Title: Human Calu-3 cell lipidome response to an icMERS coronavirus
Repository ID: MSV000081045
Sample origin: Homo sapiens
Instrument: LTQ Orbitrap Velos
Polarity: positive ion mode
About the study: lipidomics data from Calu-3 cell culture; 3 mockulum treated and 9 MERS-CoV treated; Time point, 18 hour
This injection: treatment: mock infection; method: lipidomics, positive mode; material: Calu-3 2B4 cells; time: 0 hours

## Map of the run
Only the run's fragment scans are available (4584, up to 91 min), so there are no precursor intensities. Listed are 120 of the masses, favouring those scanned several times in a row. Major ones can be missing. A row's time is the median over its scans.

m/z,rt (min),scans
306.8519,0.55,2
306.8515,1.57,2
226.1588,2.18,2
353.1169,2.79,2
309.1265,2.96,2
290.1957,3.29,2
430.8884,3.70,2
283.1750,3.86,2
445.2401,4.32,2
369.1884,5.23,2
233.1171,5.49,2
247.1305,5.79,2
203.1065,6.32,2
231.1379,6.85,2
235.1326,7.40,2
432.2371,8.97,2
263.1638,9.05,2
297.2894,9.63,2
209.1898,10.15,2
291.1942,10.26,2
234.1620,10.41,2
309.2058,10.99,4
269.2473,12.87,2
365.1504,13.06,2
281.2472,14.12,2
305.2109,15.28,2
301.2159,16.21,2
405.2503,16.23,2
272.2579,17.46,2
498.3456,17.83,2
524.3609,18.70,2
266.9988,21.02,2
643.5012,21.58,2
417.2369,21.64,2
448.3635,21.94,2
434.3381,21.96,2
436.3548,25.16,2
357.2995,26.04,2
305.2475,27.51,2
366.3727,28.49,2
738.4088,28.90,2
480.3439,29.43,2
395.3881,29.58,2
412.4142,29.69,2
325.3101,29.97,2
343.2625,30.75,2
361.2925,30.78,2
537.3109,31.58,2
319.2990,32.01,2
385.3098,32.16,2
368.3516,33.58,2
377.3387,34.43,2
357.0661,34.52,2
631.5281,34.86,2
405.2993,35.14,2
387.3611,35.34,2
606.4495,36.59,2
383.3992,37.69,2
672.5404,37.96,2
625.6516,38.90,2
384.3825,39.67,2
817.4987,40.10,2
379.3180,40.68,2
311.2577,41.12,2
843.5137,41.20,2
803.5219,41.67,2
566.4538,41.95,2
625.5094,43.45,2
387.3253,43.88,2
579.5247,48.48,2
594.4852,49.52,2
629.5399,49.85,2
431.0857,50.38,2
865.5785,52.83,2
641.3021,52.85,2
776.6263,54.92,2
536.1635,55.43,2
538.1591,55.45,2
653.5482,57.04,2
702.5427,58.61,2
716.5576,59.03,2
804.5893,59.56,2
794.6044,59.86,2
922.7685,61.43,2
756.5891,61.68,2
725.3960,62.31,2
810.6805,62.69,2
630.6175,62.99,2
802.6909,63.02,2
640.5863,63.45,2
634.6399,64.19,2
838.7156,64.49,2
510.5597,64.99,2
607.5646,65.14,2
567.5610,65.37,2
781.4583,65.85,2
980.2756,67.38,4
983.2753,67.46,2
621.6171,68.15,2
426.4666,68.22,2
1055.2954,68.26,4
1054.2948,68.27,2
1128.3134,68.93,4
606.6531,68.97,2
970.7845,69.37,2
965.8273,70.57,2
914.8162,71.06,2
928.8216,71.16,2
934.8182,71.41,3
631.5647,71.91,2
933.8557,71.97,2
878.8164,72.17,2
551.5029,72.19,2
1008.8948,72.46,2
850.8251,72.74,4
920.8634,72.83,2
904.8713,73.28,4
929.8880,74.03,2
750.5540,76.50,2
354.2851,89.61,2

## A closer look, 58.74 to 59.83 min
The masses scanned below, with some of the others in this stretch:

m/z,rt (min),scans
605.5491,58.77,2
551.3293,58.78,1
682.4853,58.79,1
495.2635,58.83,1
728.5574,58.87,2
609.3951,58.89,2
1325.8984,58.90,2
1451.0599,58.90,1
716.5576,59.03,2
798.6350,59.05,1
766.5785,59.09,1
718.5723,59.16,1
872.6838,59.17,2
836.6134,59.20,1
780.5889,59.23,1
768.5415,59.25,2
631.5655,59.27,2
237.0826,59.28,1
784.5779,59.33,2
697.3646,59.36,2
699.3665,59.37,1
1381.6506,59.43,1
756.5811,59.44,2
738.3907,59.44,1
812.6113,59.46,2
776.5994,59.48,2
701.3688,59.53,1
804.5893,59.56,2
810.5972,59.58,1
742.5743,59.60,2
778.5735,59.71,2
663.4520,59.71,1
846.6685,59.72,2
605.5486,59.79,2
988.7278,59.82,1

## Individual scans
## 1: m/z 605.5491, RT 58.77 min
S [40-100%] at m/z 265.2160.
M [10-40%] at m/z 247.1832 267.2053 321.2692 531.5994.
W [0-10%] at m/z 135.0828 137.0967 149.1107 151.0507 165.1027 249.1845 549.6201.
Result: Likely formula C39H74O5 ([M+H-H2O]+, ion C39H73O4+). Estimated probability 0.88. Likely class: Glycerolipids. This scan alone may not settle the call.
Peaks:
- 265.2160 C17H29O2+
- 249.1845 C16H25O2+
- 137.0967 C9H13O+

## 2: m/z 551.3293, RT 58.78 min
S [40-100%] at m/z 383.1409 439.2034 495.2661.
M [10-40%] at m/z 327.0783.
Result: [M+H]+ of C34H47O4P; best candidate, uncertain: bis(2,4-ditert-butylphenyl) phenyl phosphate, CC(C)(C)c1ccc(OP(=O)(Oc2ccccc2)Oc2ccc(C(C)(C)C)cc2C(C)(C)C)c(C(C)(C)C)c1. Estimated probability 0.55. Likely class: Organic phosphoric acids and derivatives.
Possible structures for C34H47O4P [M+H]+ (probability):
- 0.55 bis(2,4-ditert-butylphenyl) phenyl phosphate, CC(C)(C)c1ccc(OP(=O)(Oc2ccccc2)Oc2ccc(C(C)(C)C)cc2C(C)(C)C)c(C(C)(C)C)c1
- 0.45 none of these
Peaks:
- 495.2661 C30H40O4P+ (loss of C4H8)
- 439.2034 C26H32O4P+
- 383.1409 C22H24O4P+
- 327.0783 C18H16O4P+

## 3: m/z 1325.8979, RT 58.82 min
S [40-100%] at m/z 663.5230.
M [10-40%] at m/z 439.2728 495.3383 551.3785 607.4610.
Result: Best ion formula, uncertain: C84H127O8P2+. Another ion of the same compound would help confirm this. Some main peaks are unassigned, so the spectrum may be mixed.

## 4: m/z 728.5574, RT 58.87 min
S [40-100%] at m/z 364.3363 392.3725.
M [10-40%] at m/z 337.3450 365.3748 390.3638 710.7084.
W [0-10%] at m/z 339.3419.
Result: Best ion formula, uncertain: C41H79NO7P+. This scan alone may not settle the call. Some main peaks are unassigned, so the spectrum may be mixed.

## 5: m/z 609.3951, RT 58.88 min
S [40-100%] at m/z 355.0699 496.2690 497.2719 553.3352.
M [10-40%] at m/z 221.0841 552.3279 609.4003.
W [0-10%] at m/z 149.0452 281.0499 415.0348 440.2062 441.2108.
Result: Reads as siloxane background ion. Estimated probability 0.95.

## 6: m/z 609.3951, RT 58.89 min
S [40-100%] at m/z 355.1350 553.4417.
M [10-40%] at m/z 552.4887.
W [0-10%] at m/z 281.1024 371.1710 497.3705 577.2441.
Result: Best ion formula, uncertain: C38H56O4P+. What was isolated is the M+2 isotope of that ion.

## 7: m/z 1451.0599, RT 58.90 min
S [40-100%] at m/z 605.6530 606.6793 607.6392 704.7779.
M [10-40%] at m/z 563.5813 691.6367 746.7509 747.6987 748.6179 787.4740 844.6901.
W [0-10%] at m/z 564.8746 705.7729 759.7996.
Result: Best ion formula, uncertain: C79H154NO17P2+. This scan alone may not settle the call. Some main peaks are unassigned, so the spectrum may be mixed.

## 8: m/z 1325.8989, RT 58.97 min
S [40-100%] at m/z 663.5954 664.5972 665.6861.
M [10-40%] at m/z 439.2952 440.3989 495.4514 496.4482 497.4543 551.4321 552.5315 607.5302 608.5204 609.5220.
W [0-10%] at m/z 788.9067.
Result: Best ion formula, uncertain: C84H127O8P2+. Another ion of the same compound would help confirm this. Some main peaks are unassigned, so the spectrum may be mixed.

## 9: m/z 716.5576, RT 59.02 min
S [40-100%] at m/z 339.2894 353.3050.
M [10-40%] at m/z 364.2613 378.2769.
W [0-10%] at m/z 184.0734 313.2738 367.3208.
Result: Likely formula C40H78NO7P ([M+H]+, ion C40H79NO7P+). Estimated probability 0.99. Likely class: Glycerophospholipids.
Peaks:
- 378.2769 C19H41NO4P+
- 367.3208 C23H43O3+
- 364.2613 C18H39NO4P+
- 353.3050 C22H41O3+
- 339.2894 C21H39O3+
- 313.2738 C19H37O3+
- 184.0734 C5H15NO4P+

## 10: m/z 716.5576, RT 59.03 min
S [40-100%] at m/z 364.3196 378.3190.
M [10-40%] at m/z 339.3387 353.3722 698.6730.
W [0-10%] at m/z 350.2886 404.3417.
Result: Ion formula C40H79NO7P+; adduct and structure open. This scan alone may not settle the call.

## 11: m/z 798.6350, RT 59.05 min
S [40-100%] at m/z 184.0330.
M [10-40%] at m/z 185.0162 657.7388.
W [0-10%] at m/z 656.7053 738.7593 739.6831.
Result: Best ion formula, uncertain: C46H89NO7P+. Some main peaks are unassigned, so the spectrum may be mixed.

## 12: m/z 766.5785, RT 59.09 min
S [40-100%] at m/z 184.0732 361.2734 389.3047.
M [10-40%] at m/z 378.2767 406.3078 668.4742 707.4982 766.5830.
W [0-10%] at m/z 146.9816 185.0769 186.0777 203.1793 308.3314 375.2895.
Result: No confident formula. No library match.

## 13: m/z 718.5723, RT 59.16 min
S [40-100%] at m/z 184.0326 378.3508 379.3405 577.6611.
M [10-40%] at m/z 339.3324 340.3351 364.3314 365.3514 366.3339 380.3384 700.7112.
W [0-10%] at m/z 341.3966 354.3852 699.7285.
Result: Best ion formula, uncertain: C40H81NO7P+. This scan alone may not settle the call. Some main peaks are unassigned, so the spectrum may be mixed.

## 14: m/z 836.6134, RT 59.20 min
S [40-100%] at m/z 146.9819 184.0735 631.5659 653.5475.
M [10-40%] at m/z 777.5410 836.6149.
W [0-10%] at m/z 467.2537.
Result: Likely formula C46H88NO8P ([M+Na]+, ion C46H88NNaO8P+). Estimated probability 0.82. Likely class: Glycerophospholipids. This scan alone may not settle the call.
Peaks:
- 836.6149 precursor
- 777.5410 C43H79NaO8P+ (loss of C3H9N)
- 467.2537 C23H41NaO6P+
- 146.9819 C2H5NaO4P+

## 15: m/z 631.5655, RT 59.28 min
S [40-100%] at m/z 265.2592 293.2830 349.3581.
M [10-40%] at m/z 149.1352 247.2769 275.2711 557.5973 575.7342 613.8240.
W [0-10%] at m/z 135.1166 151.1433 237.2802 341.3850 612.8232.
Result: Ion formula C41H75O4+; adduct and structure open.

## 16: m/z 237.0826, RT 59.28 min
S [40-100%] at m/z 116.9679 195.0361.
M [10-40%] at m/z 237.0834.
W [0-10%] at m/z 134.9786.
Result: Reads as inorganic or metal-containing ion. Estimated probability 0.93.

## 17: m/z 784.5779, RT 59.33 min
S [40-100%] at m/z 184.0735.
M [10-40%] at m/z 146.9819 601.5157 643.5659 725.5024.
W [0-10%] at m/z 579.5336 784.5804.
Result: No confident formula. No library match. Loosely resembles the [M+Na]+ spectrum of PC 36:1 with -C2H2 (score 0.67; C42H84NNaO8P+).

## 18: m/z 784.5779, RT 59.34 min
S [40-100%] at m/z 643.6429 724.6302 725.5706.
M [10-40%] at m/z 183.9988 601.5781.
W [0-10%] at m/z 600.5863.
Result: Best ion formula, uncertain: C42H84NNaO8P+. Another ion of the same compound would help confirm this. Some main peaks are unassigned, so the spectrum may be mixed.

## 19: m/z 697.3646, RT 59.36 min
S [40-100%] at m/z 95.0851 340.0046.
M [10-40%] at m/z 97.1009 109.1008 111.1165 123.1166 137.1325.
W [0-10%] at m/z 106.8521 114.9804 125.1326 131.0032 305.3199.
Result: Fragments with one fitting formula: 137.1325 C10H17+, 123.1166 C9H15+, 111.1165 C8H15+, 109.1008 C8H13+, 97.1009 C7H13+, 95.0851 C7H11+. No confident formula. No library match.

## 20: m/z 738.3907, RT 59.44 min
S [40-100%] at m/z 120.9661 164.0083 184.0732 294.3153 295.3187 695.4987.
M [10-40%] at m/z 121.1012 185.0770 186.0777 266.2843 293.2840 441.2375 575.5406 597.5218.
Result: Fragments with one fitting formula: 121.1012 C9H13+. No confident formula. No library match.

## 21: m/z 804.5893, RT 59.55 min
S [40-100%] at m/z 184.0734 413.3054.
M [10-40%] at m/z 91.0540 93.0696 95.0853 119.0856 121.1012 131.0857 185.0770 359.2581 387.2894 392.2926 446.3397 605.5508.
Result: Ion formula C47H83NO7P+; adduct and structure open. Estimated probability 0.94. Likely class: Glycerophospholipids.
Peaks:
- 605.5508 C39H73O4+
- 446.3397 C24H49NO4P+
- 413.3054 C27H41O3+
- 392.2926 C20H43NO4P+
- 387.2894 C25H39O3+
- 359.2581 C23H35O3+
- 184.0734 C5H15NO4P+
- 131.0857 C10H11+
- 121.1012 C9H13+
- 119.0856 C9H11+
- 95.0853 C7H11+
- 93.0696 C7H9+
- 91.0540 C7H7+

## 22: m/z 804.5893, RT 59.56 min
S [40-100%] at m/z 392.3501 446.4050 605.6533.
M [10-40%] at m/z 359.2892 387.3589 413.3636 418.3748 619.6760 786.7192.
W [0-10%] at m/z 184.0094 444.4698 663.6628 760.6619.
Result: Ion formula C47H83NO7P+; adduct and structure open. This scan alone may not settle the call.

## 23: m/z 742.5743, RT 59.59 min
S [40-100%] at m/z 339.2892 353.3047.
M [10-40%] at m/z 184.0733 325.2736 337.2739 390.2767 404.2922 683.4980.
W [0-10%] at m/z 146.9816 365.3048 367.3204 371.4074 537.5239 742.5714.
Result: Best ion formula, uncertain: C42H81NO7P+.
Peaks:
- 742.5714 precursor
- 683.4980 C39H72O7P+ (loss of C3H9N)
- 537.5239 C35H69O3+
- 404.2922 C21H43NO4P+
- 390.2767 C20H41NO4P+
- 367.3204 C23H43O3+
- 365.3048 C23H41O3+
- 353.3047 C22H41O3+
- 339.2892 C21H39O3+
- 337.2739 C21H37O3+
- 325.2736 C20H37O3+
- 184.0733 C5H15NO4P+

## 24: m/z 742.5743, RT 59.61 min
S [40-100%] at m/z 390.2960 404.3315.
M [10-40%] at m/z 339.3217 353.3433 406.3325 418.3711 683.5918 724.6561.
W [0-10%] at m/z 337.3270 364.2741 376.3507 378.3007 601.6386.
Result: Tentatively the lipid PC O-34:3 (C42H80NO7P, [M+H]+).

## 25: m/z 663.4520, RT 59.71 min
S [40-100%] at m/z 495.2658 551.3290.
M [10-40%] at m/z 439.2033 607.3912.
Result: Likely Tris(2,4-di-tert-butylphenyl)phosphate, CC(C)(C)c1ccc(OP(=O)(Oc2ccc(C(C)(C)C)cc2C(C)(C)C)Oc2ccc(C(C)(C)C)cc2C(C)(C)C)c(C(C)(C)C)c1 or a close isomer (C42H63O4P, [M+H]+). Estimated probability 0.75. Likely class: Organic phosphoric acids and derivatives.
Possible structures for C42H63O4P [M+H]+ (probability):
- 0.40 Tris(2,4-di-tert-butylphenyl)phosphate, CC(C)(C)c1ccc(OP(=O)(Oc2ccc(C(C)(C)C)cc2C(C)(C)C)Oc2ccc(C(C)(C)C)cc2C(C)(C)C)c(C(C)(C)C)c1
- 0.04 tris(3,5-ditert-butylphenyl) phosphate, CC(C)(C)c1cc(OP(=O)(Oc2cc(C(C)(C)C)cc(C(C)(C)C)c2)Oc2cc(C(C)(C)C)cc(C(C)(C)C)c2)cc(C(C)(C)C)c1
- 0.56 none of these
Peaks:
- 607.3912 C38H56O4P+ (loss of C4H8)
- 551.3290 C34H48O4P+
- 495.2658 C30H40O4P+
- 439.2033 C26H32O4P+

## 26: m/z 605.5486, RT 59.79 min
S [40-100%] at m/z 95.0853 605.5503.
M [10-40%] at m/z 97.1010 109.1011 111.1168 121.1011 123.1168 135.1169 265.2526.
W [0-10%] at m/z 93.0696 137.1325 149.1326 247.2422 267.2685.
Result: Likely formula C39H74O5 ([M+H-H2O]+, ion C39H73O4+). Estimated probability 0.95. Likely class: Glycerolipids.
Peaks:
- 605.5503 precursor
- 267.2685 C18H35O+
- 265.2526 C18H33O+
- 247.2422 C18H31+
- 149.1326 C11H17+
- 137.1325 C10H17+
- 135.1169 C10H15+
- 123.1168 C9H15+
- 121.1011 C9H13+
- 111.1168 C8H15+
- 109.1011 C8H13+
- 97.1010 C7H13+
- 95.0853 C7H11+
- 93.0696 C7H9+

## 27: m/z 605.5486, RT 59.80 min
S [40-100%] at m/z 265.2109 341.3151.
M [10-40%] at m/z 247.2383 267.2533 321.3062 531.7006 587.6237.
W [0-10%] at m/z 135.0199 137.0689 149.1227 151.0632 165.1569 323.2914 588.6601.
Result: Ion formula C39H73O4+; adduct and structure open. This scan alone may not settle the call. Some main peaks are unassigned, so the spectrum may be mixed.

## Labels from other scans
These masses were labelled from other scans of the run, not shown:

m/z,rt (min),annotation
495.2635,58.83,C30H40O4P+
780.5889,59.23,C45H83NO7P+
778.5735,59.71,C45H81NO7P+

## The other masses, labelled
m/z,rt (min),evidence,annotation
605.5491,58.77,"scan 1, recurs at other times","probably C39H74O5 [M+H-H2O]+ (perhaps background, or a peak's tail)"
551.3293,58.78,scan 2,"tentatively bis(2,4-ditert-butylphenyl) phenyl phosphate, C34H47O4P [M+H]+, usually a lab contaminant"
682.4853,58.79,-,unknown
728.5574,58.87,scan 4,tentatively C41H79NO7P+ (the spectrum may be mixed)
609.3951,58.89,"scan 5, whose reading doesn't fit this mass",unknown
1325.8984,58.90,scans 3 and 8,tentatively C84H127O8P2+ (the spectrum may be mixed)
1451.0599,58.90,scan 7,tentatively C79H154NO17P2+ (the spectrum may be mixed)
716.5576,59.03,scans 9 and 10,probably C40H78NO7P [M+H]+
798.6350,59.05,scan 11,tentatively C46H89NO7P+ (the spectrum may be mixed)
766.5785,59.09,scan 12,unknown
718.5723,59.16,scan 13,tentatively C40H81NO7P+ (the spectrum may be mixed)
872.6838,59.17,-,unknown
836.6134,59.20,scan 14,probably C46H88NO8P [M+Na]+
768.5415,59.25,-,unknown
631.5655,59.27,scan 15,probably C41H75O4+
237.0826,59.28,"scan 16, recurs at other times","probably an inorganic or metal-containing ion (perhaps background, or a peak's tail)"
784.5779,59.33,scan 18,tentatively C42H84NNaO8P+ (the spectrum may be mixed)
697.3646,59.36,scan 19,unknown
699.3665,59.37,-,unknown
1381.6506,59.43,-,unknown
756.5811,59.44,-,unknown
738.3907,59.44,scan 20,unknown
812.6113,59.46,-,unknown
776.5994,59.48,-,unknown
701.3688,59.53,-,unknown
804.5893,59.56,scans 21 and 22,C47H83NO7P+
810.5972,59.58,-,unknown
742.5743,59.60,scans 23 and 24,"tentatively PC O-34:3, C42H80NO7P [M+H]+"
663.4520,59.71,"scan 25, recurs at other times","likely Tris(2,4-di-tert-butylphenyl)phosphate or an isomer, C42H63O4P [M+H]+, usually a lab contaminant (perhaps background, or a peak's tail)"
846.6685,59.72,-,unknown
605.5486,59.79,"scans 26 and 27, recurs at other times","probably C39H74O5 [M+H-H2O]+ (perhaps background, or a peak's tail)"
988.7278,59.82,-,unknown